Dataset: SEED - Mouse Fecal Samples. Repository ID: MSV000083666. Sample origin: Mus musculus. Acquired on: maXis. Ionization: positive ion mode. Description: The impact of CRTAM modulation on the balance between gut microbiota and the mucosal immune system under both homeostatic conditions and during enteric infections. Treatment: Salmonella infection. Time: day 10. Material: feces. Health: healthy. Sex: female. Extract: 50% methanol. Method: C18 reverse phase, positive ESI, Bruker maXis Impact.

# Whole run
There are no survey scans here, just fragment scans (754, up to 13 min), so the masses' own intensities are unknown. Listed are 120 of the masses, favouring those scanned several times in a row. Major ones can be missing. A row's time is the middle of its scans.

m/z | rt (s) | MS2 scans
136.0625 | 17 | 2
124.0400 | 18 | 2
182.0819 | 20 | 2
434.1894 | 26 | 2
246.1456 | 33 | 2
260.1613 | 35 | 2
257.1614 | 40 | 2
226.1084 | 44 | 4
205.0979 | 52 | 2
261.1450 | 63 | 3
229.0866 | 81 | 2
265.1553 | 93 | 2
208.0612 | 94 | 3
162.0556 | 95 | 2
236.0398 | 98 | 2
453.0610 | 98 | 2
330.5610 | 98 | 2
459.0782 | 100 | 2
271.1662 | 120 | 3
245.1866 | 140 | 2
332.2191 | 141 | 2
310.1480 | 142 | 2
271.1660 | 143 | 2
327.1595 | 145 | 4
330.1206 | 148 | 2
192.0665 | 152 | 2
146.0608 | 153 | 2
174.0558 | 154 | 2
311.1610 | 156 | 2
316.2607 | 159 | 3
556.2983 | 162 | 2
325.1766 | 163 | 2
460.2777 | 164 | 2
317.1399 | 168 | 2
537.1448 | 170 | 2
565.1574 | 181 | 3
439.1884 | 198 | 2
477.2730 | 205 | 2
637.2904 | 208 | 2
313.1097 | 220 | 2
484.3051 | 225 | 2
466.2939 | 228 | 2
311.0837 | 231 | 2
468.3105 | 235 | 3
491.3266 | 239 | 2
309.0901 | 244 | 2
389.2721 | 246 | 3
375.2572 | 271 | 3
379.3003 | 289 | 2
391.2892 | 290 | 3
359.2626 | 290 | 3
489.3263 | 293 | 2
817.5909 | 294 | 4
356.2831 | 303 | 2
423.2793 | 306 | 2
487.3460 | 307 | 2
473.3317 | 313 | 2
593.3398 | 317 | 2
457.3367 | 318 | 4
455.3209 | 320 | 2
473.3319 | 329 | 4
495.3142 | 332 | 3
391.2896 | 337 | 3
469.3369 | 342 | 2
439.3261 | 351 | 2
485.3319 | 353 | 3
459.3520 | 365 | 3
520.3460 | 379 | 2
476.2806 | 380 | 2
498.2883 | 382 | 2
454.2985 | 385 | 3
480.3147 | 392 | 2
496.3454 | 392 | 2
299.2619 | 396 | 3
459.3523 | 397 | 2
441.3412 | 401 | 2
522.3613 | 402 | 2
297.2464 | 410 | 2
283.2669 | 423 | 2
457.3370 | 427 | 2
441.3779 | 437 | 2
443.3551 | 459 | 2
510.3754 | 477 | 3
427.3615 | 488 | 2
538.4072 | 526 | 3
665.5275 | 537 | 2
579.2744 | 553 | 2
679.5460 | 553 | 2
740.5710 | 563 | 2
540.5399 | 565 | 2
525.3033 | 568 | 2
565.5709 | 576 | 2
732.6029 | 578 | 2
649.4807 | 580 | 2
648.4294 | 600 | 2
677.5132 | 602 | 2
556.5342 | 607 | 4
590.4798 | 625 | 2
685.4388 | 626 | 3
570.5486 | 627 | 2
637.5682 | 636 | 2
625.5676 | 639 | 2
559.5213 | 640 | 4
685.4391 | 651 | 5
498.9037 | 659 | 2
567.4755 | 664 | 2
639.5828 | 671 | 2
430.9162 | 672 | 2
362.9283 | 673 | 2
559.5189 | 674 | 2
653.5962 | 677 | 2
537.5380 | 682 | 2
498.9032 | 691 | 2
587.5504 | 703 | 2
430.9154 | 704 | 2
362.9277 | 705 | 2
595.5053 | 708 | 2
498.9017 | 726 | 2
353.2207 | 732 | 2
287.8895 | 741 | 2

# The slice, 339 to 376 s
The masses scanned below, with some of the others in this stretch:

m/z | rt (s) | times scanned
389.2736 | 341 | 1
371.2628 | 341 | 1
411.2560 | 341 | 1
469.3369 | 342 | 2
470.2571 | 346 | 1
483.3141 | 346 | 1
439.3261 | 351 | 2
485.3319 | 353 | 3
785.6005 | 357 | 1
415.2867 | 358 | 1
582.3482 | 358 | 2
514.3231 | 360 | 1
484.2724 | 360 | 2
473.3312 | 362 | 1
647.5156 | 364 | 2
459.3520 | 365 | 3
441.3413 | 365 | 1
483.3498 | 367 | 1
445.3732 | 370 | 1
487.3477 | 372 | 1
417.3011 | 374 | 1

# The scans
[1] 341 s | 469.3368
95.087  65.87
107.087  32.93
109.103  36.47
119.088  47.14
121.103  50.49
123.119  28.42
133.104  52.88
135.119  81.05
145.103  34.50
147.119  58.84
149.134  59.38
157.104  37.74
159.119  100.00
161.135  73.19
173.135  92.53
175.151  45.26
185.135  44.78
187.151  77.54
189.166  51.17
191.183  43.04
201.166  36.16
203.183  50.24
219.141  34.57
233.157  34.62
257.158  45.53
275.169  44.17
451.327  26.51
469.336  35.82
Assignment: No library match. No formula scored well. Losses from the precursor: H2O to 451.327. Small ions: 161.135 C12H17+, 149.134 C11H17+, 145.103 C11H13+, 135.119 C10H15+, 121.103 C9H13+, 109.103 C8H13+, 107.087 C8H11+.

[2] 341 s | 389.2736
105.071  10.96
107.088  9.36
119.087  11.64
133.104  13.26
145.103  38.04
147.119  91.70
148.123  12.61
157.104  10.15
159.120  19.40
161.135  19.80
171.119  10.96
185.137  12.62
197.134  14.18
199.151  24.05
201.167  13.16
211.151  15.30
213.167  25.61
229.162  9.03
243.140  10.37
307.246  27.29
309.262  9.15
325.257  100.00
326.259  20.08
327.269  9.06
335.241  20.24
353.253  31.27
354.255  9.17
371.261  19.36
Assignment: [M+H]+ of C24H36O4; best candidate, uncertain: 3,12-Diketocholanic acid, CC(CCC(=O)O)C1CCC2C3CCC4CC(=O)CCC4(C)C3CC(=O)C12C. Class: Steroids and steroid derivatives.
Annotated peaks: m/z 105.071 C8H9+; m/z 119.087 C9H11+; m/z 145.103 C11H13+; m/z 147.119 C11H15+; m/z 171.119 C13H15+; m/z 197.134 C15H17+; m/z 211.151 C16H19+; m/z 213.167 C16H21+; m/z 229.162 C16H21O+; m/z 243.140 C16H19O2+; m/z 307.246 C23H31+; m/z 309.262 C23H33+; m/z 325.257 C23H33O+; m/z 327.269 C23H35O+; m/z 335.241 C24H31O+; m/z 371.261 C24H35O3+
Structure candidates for C24H36O4 [M+H]+, most likely first: 3,12-Diketocholanic acid, CC(CCC(=O)O)C1CCC2C3CCC4CC(=O)CCC4(C)C3CC(=O)C12C: 0.69; 7,12-Dioxo-5beta-cholan-24-oic acid, CC(CCC(=O)O)C1CCC2C3C(=O)CC4CCCCC4(C)C3CC(=O)C12C: 0.03; not listed: 0.28

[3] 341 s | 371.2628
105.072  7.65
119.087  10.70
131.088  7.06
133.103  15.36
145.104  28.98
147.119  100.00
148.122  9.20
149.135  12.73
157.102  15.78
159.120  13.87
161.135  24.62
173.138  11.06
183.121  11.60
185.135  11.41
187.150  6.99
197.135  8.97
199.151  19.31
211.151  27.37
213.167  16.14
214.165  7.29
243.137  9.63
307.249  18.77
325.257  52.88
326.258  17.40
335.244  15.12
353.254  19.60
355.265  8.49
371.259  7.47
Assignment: Comes out with scan 2, and together they fit one molecule, C24H36O4, as [M+H]+ there and [M+H-H2O]+ here. That would make the ion C24H35O3+.
Annotated peaks: m/z 119.087 C9H11+; m/z 131.088 C10H11+; m/z 133.103 C10H13+; m/z 147.119 C11H15+; m/z 149.135 C11H17+; m/z 157.102 C12H13+; m/z 185.135 C14H17+; m/z 187.150 C14H19+; m/z 197.135 C15H17+; m/z 199.151 C15H19+; m/z 211.151 C16H19+; m/z 213.167 C16H21+; m/z 325.257 C23H33O+; m/z 371.259 precursor
Structure candidates for C24H34O3 [M+H]+, most likely first: CC(CCC(=O)O)C1CCC2C3C=CC4C=CCCC4(C)C3CC(=O)C12C (in silico): 0.10; 3-Oxo-5beta-chola-8(14),11-dien-24-oic Acid, CC(CCC(=O)O)C1CCC2=C3CCC4CC(=O)CCC4(C)C3C=CC21C: 0.04; not listed: 0.86

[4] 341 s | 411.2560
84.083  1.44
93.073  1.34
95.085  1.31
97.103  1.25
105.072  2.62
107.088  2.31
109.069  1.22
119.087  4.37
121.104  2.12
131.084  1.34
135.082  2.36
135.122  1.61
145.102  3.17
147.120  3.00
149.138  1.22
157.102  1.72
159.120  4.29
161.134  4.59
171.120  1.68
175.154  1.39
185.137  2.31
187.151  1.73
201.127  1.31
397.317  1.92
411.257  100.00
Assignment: Appears at about the same time as scan 2, and the two masses fit one molecule, C24H36O4, as [M+H]+ there and [M+Na]+ here. That would make the ion C24H36NaO4+.

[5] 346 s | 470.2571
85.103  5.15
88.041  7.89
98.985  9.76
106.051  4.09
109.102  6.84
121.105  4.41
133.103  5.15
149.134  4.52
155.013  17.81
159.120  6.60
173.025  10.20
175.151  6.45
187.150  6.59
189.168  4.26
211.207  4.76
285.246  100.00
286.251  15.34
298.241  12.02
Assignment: Tentatively the lipid LPS 14:0 (C20H40NO9P, [M+H]+). This scan alone may not settle the call.
Annotated peaks: m/z 88.041 C3H6NO2+; m/z 98.985 H4O4P+; m/z 106.051 C3H8NO3+; m/z 109.102 C8H13+; m/z 133.103 C10H13+; m/z 149.134 C11H17+; m/z 187.150 C14H19+; m/z 211.207 C14H27O+; m/z 285.246 C17H33O3+; m/z 298.241 C17H32NO3+

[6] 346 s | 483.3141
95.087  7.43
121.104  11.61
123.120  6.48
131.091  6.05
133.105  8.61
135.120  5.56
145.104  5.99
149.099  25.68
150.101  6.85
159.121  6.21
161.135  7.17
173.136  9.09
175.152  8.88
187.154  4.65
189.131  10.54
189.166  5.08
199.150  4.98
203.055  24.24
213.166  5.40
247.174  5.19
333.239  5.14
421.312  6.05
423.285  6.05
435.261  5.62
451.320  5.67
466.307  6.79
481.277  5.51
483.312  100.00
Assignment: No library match. No formula scored well. Small ions: 95.087 C7H11+.

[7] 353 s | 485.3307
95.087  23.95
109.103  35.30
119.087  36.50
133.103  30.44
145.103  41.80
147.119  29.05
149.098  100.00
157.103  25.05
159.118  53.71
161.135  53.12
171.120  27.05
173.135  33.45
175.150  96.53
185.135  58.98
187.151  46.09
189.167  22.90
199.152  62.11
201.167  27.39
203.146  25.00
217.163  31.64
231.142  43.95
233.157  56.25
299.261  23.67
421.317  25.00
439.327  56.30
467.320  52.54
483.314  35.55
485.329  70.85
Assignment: Likely formula C30H44O5 ([M+H]+, ion C30H45O5+).

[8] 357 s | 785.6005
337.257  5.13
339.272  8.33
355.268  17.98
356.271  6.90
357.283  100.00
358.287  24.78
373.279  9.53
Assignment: The ion is C48H81O8+. Class: Steroids and steroid derivatives.
Annotated peaks: m/z 337.257 C24H33O+; m/z 339.272 C24H35O+; m/z 355.268 C24H35O2+; m/z 357.283 C24H37O2+; m/z 373.279 C24H37O3+

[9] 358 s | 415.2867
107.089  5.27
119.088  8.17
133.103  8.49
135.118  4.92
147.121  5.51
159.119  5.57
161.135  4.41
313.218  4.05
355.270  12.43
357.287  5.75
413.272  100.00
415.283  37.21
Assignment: The ion is C24H40NaO4+. Some main peaks are unassigned, so the spectrum may be mixed.

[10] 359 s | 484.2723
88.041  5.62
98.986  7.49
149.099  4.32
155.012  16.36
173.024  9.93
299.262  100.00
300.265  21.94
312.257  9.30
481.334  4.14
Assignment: The ion is C21H43NO9P+. Class: Glycerophospholipids.
Annotated peaks: m/z 88.041 C3H6NO2+; m/z 98.986 H4O4P+; m/z 155.012 C3H8O5P+; m/z 299.262 C18H35O3+; m/z 312.257 C18H34NO3+

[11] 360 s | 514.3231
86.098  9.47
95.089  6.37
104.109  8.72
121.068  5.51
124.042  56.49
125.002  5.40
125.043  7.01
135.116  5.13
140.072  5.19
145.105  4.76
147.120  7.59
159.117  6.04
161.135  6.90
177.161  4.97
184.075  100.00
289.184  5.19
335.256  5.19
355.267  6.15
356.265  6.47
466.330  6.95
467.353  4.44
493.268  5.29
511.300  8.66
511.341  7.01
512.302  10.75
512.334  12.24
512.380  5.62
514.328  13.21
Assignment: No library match. No formula scored well. Small ions: 140.072 C7H10NO2+, 104.109 C5H14NO+, 86.098 C5H12N+.

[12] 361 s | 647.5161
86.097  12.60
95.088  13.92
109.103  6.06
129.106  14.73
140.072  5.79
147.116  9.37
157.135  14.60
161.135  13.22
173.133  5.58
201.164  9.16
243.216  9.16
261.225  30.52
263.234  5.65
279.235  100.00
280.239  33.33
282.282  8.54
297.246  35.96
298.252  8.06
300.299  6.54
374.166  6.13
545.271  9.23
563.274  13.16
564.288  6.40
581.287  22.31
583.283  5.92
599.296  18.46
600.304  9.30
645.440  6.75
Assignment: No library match. No formula scored well. Small ions: 109.103 C8H13+, 86.097 C5H12N+.

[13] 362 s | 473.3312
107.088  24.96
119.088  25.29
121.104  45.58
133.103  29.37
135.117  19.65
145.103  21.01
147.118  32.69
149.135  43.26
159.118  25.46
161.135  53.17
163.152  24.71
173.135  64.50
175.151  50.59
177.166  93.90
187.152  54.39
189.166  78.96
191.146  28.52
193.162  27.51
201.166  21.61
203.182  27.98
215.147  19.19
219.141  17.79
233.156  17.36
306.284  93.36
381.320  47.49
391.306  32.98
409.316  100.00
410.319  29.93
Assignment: Likely formula C29H44O5 ([M+H]+, ion C29H45O5+). Some main peaks are unassigned, so the spectrum may be mixed.

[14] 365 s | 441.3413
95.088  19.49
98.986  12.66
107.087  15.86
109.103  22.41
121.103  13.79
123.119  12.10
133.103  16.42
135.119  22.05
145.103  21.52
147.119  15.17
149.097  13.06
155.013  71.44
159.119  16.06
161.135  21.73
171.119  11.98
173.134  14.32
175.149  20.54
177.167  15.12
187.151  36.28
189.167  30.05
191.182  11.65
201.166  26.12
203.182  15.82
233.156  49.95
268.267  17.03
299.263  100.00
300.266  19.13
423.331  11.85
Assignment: The ion is C29H45O3+.
Annotated peaks: m/z 107.087 C8H11+; m/z 121.103 C9H13+; m/z 133.103 C10H13+; m/z 135.119 C10H15+; m/z 145.103 C11H13+; m/z 149.097 C10H13O+; m/z 161.135 C12H17+; m/z 173.134 C13H17+; m/z 175.149 C13H19+; m/z 187.151 C14H19+; m/z 191.182 C14H23+; m/z 201.166 C15H21+; m/z 203.182 C15H23+; m/z 233.156 C15H21O2+; m/z 423.331 C29H43O2+
Structure candidates for C29H44O3 [M+H]+, most likely first: Akebonic Acid, C=C1CCC2(C(=O)O)CCC3(C)C(=CCC4C5(C)CCC(O)C(C)(C)C5CCC43C)C2C1: 0.12; not listed: 0.88

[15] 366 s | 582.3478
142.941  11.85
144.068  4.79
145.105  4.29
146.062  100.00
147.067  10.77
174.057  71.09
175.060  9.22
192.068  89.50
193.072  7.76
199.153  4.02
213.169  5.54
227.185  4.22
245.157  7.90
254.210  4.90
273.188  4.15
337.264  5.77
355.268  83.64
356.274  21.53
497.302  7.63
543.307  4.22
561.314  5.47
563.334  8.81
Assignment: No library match. Tentative formulas, best first: C31H52NO7S+ 0.29.

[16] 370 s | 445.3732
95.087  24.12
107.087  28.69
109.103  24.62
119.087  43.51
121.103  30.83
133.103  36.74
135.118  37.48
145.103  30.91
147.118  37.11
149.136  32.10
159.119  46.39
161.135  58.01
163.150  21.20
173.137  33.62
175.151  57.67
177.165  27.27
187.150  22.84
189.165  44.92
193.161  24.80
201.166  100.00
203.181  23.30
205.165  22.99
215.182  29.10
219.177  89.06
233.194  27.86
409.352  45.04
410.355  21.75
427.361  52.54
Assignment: Likely formula C29H48O3 ([M+H]+, ion C29H49O3+).
Annotated peaks: m/z 95.087 C7H11+; m/z 107.087 C8H11+; m/z 109.103 C8H13+; m/z 119.087 C9H11+; m/z 133.103 C10H13+; m/z 135.118 C10H15+; m/z 145.103 C11H13+; m/z 147.118 C11H15+; m/z 159.119 C12H15+; m/z 163.150 C12H19+; m/z 177.165 C13H21+; m/z 187.150 C14H19+; m/z 189.165 C14H21+; m/z 193.161 C13H21O+; m/z 201.166 C15H21+; m/z 203.181 C15H23+; m/z 215.182 C16H23+; m/z 219.177 C15H23O+; m/z 409.352 C29H45O+; m/z 427.361 C29H47O2+

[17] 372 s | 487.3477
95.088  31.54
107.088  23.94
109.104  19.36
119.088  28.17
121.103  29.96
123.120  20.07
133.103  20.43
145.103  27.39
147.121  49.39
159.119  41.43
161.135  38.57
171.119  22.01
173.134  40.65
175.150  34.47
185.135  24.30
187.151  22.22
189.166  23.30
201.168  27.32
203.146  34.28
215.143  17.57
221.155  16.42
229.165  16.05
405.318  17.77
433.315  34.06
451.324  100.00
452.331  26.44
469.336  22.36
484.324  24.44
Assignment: The ion is C30H47O5+.
Annotated peaks: m/z 121.103 C9H13+; m/z 133.103 C10H13+; m/z 145.103 C11H13+; m/z 159.119 C12H15+; m/z 171.119 C13H15+; m/z 173.134 C13H17+; m/z 175.150 C13H19+; m/z 187.151 C14H19+; m/z 189.166 C14H21+; m/z 215.143 C15H19O+; m/z 221.155 C14H21O2+; m/z 405.318 C29H41O+; m/z 433.315 C30H41O2+; m/z 451.324 C30H43O3+; m/z 452.331 C30H44O3+•; m/z 469.336 C30H45O4+

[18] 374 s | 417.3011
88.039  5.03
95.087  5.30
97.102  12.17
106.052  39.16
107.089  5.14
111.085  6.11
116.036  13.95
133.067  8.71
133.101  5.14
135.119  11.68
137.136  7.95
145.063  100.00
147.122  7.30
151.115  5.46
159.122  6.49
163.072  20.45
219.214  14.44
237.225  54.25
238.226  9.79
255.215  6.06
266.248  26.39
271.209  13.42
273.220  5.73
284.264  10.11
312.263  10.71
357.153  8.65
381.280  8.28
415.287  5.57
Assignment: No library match. No formula scored well. Small ions: 116.036 C4H6NO3+, 97.102 C7H13+, 95.087 C7H11+, 88.039 C3H6NO2+.

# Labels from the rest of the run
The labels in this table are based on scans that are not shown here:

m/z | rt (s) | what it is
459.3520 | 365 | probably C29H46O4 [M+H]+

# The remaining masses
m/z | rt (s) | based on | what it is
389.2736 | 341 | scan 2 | tentatively 3,12-Diketocholanic acid, C24H36O4 [M+H]+
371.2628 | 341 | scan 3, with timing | probably [M+H-H2O]+ of the molecule that gives 389.2736 (tentatively 3,12-Diketocholanic acid)
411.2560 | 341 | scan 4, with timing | probably [M+Na]+ of the molecule that gives 389.2736 (tentatively 3,12-Diketocholanic acid)
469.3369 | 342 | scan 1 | unlabelled
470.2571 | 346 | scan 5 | tentatively LPS 14:0, C20H40NO9P [M+H]+
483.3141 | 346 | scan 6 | unlabelled
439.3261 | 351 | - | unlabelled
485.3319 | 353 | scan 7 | probably C30H44O5 [M+H]+
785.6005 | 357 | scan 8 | C48H81O8+
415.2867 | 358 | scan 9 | probably C24H40NaO4+ (the spectrum may be mixed)
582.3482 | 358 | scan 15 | unlabelled
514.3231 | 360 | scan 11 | unlabelled
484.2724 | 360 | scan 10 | C21H43NO9P+
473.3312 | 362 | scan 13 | probably C29H44O5 [M+H]+ (the spectrum may be mixed)
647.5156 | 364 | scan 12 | unlabelled
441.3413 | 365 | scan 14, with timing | probably [M+H-H2O]+ of the molecule that gives 459.3520 (C29H46O4)
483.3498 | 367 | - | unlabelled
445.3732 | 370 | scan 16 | probably C29H48O3 [M+H]+
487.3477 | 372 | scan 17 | C30H47O5+
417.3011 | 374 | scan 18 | unlabelled

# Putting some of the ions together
- At 341 s, 3 masses probably come from one molecule, tentatively 3,12-Diketocholanic acid (C24H36O4): 389.2736 [M+H]+, 411.2560 [M+Na]+ and 371.2628 [M+H-H2O]+.
- At 365 s, 2 masses probably come from one molecule, C29H46O4: 459.3520 [M+H]+ and 441.3413 [M+H-H2O]+.